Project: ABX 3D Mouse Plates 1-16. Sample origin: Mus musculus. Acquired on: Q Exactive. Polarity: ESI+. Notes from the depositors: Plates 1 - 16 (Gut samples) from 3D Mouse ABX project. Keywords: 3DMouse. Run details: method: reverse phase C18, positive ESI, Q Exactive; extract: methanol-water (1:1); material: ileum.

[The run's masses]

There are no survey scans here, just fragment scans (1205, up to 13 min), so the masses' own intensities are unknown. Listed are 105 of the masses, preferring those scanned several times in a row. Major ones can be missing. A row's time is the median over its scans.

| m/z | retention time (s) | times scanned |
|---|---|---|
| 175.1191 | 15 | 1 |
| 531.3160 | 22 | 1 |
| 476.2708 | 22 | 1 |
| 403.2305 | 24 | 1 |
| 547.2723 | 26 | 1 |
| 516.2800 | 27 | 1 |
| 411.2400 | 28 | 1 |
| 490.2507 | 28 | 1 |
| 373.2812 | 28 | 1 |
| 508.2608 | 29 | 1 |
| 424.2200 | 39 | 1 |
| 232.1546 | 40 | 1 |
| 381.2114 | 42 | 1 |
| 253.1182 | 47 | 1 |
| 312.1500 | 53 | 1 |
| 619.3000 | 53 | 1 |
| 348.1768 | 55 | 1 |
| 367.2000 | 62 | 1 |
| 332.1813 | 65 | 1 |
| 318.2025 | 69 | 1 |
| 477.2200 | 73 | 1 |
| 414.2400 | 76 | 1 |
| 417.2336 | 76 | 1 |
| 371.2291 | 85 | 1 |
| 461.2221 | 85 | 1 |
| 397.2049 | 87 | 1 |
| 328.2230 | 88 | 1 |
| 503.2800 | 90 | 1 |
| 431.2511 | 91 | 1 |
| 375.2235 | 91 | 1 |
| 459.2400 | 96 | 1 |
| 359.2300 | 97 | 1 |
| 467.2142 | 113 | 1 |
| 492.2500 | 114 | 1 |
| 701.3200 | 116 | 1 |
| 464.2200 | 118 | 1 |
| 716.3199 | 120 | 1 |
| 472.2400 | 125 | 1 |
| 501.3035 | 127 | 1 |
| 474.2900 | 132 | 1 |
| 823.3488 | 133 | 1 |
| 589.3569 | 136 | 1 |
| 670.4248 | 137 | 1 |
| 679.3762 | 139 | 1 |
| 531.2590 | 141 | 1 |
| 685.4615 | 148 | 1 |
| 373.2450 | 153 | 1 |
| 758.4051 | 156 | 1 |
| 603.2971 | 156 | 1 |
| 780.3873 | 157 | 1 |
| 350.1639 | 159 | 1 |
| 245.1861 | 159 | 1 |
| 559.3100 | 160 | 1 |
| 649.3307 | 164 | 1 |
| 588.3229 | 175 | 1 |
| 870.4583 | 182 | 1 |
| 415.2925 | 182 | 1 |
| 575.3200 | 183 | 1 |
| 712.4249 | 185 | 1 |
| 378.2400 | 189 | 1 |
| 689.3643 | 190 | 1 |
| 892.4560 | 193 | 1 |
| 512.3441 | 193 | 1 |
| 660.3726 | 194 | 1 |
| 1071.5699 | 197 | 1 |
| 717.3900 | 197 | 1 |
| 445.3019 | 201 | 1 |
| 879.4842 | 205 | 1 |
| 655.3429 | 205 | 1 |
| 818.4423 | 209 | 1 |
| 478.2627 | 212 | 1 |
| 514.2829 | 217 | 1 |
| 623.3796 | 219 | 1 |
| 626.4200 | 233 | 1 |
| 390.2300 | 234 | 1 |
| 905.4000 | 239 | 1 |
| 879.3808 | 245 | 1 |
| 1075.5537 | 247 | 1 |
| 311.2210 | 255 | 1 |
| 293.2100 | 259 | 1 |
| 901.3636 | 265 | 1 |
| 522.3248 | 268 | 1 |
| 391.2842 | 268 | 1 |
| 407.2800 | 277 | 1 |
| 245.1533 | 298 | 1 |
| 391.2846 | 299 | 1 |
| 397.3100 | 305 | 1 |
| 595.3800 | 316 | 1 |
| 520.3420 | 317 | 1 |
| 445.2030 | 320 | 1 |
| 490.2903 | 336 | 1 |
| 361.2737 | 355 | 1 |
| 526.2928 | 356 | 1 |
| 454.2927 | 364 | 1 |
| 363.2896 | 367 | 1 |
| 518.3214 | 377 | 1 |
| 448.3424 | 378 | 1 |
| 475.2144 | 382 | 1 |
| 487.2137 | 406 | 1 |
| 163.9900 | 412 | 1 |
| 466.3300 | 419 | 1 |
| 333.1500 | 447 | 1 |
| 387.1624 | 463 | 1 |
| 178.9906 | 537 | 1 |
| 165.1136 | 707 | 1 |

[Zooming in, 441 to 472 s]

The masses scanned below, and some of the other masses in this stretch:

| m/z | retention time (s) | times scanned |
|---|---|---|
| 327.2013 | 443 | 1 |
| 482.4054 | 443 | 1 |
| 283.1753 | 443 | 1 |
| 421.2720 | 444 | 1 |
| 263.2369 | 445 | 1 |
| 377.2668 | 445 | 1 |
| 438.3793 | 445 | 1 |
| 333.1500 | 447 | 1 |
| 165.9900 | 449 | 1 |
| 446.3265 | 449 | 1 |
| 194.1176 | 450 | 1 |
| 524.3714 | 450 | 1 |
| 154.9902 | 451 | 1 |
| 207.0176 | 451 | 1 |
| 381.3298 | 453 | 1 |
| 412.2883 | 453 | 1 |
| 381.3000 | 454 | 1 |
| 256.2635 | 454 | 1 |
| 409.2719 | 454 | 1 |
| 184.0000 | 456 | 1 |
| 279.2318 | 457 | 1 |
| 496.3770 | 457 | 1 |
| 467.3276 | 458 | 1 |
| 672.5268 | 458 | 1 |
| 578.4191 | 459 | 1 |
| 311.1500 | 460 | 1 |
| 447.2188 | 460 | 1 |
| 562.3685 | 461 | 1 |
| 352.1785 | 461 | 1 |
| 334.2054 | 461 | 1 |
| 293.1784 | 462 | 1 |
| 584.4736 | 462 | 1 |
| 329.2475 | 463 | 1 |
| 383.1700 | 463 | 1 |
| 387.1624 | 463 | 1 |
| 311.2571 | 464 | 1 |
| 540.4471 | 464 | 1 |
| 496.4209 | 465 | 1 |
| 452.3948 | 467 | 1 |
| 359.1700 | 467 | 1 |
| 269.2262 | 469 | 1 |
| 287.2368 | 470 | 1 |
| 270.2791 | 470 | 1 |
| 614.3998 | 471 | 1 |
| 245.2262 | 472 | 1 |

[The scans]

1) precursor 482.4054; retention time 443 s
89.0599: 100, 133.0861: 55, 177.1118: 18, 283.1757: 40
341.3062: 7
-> C25H56NO7+; most likely C25H52O7 as [M+NH4]+. No structure assigned. Class: Organooxygen compounds.
Possible structures for C25H52O7 [M+NH4]+ (probability):
- CCCCCCCCCCCCCOCCOCCOCCOCCOCCOCCO, p=0.27
- CCCCCCCCCCCC(C)OCCOCCOCCOCCOCCOCCO (in silico), p=0.08
- other, p=0.65
Fragment ions:
- 283.1757 = C12H27O7+

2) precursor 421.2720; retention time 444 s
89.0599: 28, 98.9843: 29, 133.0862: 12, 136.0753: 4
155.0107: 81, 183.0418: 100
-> Tentative composition C21H42O6P+. This scan alone may not settle the call.
Possible structures for C21H41O6P [M+H]+ (probability):
- CPA(18:0/0:0), CCCCCCCCCCCCCCCCCC(=O)OCC1COP(=O)(O)O1, p=0.26
- other, p=0.74
Fragment ions:
- 98.9843 = H4O4P+
- 155.0107 = C3H8O5P+
- 183.0418 = C5H12O5P+

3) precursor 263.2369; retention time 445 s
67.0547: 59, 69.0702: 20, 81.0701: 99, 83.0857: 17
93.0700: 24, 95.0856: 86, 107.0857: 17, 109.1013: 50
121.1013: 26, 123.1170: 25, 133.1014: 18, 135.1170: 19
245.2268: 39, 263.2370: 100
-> Ion formula C18H31O+; adduct and structure open. Class: Fatty Acyls.
Fragment ions:
- 67.0547 = C5H7+
- 69.0702 = C5H9+
- 81.0701 = C6H9+
- 83.0857 = C6H11+
- 93.0700 = C7H9+
- 95.0856 = C7H11+
- 107.0857 = C8H11+
- 109.1013 = C8H13+
- 121.1013 = C9H13+
- 123.1170 = C9H15+
- 133.1014 = C10H13+
- 135.1170 = C10H15+
- 245.2268 = C18H29+
- 263.2370 = C18H31O+ precursor

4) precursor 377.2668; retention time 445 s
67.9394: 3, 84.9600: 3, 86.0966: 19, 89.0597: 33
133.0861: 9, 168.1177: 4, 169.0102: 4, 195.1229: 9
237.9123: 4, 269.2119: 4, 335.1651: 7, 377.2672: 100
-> Low-mass fragments fit 133.0861 C6H13O3+, 89.0597 C4H9O2+, 86.0966 C5H12N+.

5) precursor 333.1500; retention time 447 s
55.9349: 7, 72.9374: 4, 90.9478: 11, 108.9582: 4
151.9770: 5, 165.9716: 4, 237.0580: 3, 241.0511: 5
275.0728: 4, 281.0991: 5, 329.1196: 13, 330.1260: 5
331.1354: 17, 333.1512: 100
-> Likely iron adduct ion: FeC16H27N3O+.

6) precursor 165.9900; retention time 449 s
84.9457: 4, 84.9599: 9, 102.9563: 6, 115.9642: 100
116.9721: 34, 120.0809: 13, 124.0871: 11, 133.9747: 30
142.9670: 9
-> Likely inorganic or metal-containing ion.

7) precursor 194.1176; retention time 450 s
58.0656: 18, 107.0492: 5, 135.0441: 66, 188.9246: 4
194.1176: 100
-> Tentatively (4-carboxyphenyl)methyl-trimethylazanium, C[N+](C)(C)Cc1ccc(C(=O)O)cc1 (C11H16NO2, [M]+).
Possible structures for C11H16NO2 [M]+ (probability):
- (4-carboxyphenyl)methyl-trimethylazanium, C[N+](C)(C)Cc1ccc(C(=O)O)cc1, p=0.58
- (3-carboxyphenyl)methyl-trimethylazanium, C[N+](C)(C)Cc1cccc(C(=O)O)c1, p=0.06
- other, p=0.36
Fragment ions:
- 58.0656 = C3H8N+
- 107.0492 = C7H7O+
- 135.0441 = C8H7O2+
- 194.1176 = C11H16NO2+ precursor

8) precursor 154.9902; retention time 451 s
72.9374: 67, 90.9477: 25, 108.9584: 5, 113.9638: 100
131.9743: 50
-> Likely inorganic or metal-containing ion.

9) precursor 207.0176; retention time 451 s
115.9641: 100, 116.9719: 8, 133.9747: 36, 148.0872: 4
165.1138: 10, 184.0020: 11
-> Likely inorganic or metal-containing ion. This scan alone may not settle the call.

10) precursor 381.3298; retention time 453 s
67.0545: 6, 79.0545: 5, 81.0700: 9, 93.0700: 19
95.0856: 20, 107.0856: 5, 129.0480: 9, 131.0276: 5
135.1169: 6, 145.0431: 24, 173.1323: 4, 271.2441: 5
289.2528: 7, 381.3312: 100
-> Low-mass fragments fit 173.1323 C13H17+, 135.1169 C10H15+, 107.0856 C8H11+, 95.0856 C7H11+, 93.0700 C7H9+, 81.0700 C6H9+, 79.0545 C6H7+, 67.0545 C5H7+.

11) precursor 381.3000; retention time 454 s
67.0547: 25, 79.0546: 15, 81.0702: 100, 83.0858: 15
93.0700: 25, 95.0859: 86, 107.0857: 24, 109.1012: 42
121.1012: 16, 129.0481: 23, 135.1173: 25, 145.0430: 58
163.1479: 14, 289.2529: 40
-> C23H41O4+; most likely C23H40O4 as [M+H]+. No structure assigned.
Fragment ions:
- 67.0547 = C5H7+
- 79.0546 = C6H7+
- 81.0702 = C6H9+
- 83.0858 = C6H11+
- 93.0700 = C7H9+
- 95.0859 = C7H11+
- 107.0857 = C8H11+
- 109.1012 = C8H13+
- 121.1012 = C9H13+
- 135.1173 = C10H15+
- 163.1479 = C12H19+
- 289.2529 = C20H33O+

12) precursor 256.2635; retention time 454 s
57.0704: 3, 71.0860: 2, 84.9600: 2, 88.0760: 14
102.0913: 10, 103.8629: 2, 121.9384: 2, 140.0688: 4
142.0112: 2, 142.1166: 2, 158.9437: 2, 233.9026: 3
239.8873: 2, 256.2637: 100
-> Likely Palmitamide, CCCCCCCCCCCCCCCC(N)=O or a close isomer (C16H33NO, [M+H]+). Class: Fatty Acyls. This scan alone may not settle the call.
Fragment ions:
- 57.0704 = C4H9+
- 71.0860 = C5H11+
- 88.0760 = C4H10NO+
- 102.0913 = C5H12NO+
- 256.2637 = C16H34NO+ precursor

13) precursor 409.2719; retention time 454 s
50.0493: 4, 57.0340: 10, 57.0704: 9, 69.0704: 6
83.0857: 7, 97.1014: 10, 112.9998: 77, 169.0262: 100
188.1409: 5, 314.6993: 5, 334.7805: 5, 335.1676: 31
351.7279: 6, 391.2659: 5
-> C20H42O6P+; most likely C20H41O6P as [M+H]+. No structure assigned. This scan alone may not settle the call.
Possible structures for C20H41O6P [M+H]+ (probability):
- CCCCCCCCCCCCCCCC1OCC(COP(=O)(O)OC)O1 (in silico), p=0.15
- other, p=0.85
Fragment ions:
- 57.0340 = C3H5O+
- 57.0704 = C4H9+
- 69.0704 = C5H9+
- 83.0857 = C6H11+
- 97.1014 = C7H13+
- 112.9998 = CH6O4P+
- 169.0262 = C4H10O5P+

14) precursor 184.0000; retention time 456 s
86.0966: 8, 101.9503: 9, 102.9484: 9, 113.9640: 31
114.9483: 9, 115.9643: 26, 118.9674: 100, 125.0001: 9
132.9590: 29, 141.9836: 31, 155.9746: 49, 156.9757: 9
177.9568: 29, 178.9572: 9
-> Likely inorganic or metal-containing ion.

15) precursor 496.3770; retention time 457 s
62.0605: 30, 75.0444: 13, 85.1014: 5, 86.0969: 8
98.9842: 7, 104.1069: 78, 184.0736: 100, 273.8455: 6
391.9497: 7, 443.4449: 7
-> A weak lead: LPC O-17:0, C25H54NO6P, [M+H]+.
Fragment ions:
- 62.0605 = C2H8NO+
- 75.0444 = C3H7O2+
- 85.1014 = C6H13+
- 86.0969 = C5H12N+
- 98.9842 = H4O4P+
- 104.1069 = C5H14NO+
- 184.0736 = C5H15NO4P+

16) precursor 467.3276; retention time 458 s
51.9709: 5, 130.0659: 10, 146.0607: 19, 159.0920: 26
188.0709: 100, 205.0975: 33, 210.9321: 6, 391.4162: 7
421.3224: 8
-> A weak lead: FA 18:2 amide of tryptophan, C29H42N2O3, [M+H]+.
Fragment ions:
- 130.0659 = C9H8N+
- 146.0607 = C9H8NO+
- 159.0920 = C10H11N2+
- 188.0709 = C11H10NO2+
- 205.0975 = C11H13N2O2+
- 421.3224 = C28H41N2O+

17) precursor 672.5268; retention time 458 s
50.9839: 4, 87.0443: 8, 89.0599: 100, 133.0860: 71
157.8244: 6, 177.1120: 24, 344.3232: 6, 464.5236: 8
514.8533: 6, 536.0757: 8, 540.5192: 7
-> C34H74NO11+; most likely C34H70O11 as [M+NH4]+. No structure assigned. Class: Organooxygen compounds.
Possible structures for C34H70O11 [M+NH4]+ (probability):
- CCCCCCCCCCCCCCOCCOCCOCCOCCOCCOCCOCCOCCOCCOCCO, p=0.28
- CCCCCCCCCCCCC(C)OCCOCCOCCOCCOCCOCCOCCOCCOCCOCCO (in silico), p=0.05
- other, p=0.67
Fragment ions:
- 87.0443 = C4H7O2+
- 89.0599 = C4H9O2+
- 133.0860 = C6H13O3+
- 177.1120 = C8H17O4+

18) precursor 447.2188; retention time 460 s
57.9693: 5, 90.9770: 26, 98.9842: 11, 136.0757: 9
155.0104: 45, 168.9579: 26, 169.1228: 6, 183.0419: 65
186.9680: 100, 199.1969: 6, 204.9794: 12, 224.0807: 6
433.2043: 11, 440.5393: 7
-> Low-mass fragments fit 169.1228 C10H17O2+, 136.0757 C8H10NO+.

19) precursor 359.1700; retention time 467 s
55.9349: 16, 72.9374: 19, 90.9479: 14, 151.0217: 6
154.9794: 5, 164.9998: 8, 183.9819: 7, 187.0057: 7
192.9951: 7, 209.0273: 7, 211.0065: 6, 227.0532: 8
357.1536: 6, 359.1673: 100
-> Likely iron adduct ion: FeC17H35O2S+. This scan alone may not settle the call.

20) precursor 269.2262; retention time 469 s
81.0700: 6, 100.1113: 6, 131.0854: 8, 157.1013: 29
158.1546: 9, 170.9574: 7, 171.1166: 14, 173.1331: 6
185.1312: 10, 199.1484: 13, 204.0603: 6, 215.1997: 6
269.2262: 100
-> A weak lead: FA 20:4, C20H32O2, [M+H-2H2O]+.
Fragment ions:
- 81.0700 = C6H9+
- 131.0854 = C10H11+
- 157.1013 = C12H13+
- 171.1166 = C13H15+
- 173.1331 = C13H17+
- 199.1484 = C15H19+
- 269.2262 = C20H29+ precursor

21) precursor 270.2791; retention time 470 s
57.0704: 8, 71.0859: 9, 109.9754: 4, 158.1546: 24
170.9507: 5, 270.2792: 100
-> C17H36NO+; most likely C17H35NO as [M+H]+. No structure assigned.
Possible structures for C17H35NO [M+H]+ (probability):
- 7-methyl-N-octyloctanamide, CCCCCCCCNC(=O)CCCCCC(C)C, p=0.23
- N-octylnonanamide, CCCCCCCCNC(=O)CCCCCCCC, p=0.09
- Capsi-amide, CC(=O)NCCCCCCCCCCCCC(C)C, p=0.07
- other, p=0.61
Fragment ions:
- 57.0704 = C4H9+
- 71.0859 = C5H11+
- 158.1546 = C9H20NO+
- 270.2792 = C17H36NO+ precursor

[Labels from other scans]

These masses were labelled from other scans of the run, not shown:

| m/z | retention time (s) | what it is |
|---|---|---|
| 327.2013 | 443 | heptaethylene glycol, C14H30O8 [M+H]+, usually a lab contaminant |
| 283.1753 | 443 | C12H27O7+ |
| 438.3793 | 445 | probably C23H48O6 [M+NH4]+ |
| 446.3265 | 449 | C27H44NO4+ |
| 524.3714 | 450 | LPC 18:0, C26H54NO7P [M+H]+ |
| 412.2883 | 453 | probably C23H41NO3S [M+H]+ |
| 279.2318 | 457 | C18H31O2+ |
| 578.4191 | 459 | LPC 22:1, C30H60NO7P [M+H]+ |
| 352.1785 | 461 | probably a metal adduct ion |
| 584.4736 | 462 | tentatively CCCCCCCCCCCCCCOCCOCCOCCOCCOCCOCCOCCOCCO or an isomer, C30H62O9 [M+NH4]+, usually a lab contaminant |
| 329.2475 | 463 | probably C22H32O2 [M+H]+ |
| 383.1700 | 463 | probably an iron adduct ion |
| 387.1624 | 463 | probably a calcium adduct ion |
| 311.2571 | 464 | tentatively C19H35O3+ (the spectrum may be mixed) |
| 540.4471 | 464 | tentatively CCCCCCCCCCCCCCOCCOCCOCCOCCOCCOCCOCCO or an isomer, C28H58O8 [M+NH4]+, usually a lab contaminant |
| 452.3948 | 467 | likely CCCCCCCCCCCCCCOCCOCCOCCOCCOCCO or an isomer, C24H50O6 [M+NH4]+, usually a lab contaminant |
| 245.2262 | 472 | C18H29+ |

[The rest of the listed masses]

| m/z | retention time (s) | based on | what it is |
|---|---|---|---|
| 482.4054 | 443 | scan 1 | probably C25H52O7 [M+NH4]+ |
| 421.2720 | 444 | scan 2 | tentatively C21H42O6P+ |
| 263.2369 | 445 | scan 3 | C18H31O+ |
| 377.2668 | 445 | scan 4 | unlabelled |
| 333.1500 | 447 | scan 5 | probably an iron adduct ion |
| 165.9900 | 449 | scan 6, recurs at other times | probably an inorganic or metal-containing ion (perhaps background, or a peak's tail) |
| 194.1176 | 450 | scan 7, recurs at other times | tentatively (4-carboxyphenyl)methyl-trimethylazanium, C11H16NO2 [M]+, usually a lab contaminant (perhaps background, or a peak's tail) |
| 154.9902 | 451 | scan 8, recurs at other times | probably an inorganic or metal-containing ion (perhaps background, or a peak's tail) |
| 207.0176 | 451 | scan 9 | probably an inorganic or metal-containing ion |
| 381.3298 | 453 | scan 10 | unlabelled |
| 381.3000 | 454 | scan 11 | probably C23H40O4 [M+H]+ |
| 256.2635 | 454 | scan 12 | likely Palmitamide or an isomer, C16H33NO [M+H]+, usually a lab contaminant |
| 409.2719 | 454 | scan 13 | probably C20H41O6P [M+H]+ |
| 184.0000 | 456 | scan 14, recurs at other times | probably an inorganic or metal-containing ion (perhaps background, or a peak's tail) |
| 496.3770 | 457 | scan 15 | tentatively LPC O-17:0, C25H54NO6P [M+H]+ |
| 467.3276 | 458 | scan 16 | tentatively FA 18:2 amide of tryptophan, C29H42N2O3 [M+H]+ |
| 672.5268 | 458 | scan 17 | probably C34H70O11 [M+NH4]+ |
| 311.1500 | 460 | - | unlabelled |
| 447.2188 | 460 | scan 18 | unlabelled |
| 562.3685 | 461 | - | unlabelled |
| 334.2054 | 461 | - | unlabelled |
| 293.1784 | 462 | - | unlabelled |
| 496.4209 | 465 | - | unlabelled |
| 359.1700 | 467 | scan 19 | probably an iron adduct ion |
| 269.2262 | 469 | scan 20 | tentatively FA 20:4, C20H32O2 [M+H-2H2O]+ |
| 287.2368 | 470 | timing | probably [M+H-H2O]+ of the molecule that gives 269.2262 (tentatively FA 20:4) |
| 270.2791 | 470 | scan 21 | probably C17H35NO [M+H]+ |
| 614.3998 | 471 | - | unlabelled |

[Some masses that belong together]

- At 469 s, 2 masses probably come from one molecule, tentatively FA 20:4 (C20H32O2): 269.2262 [M+H-2H2O]+ and 287.2368 [M+H-H2O]+.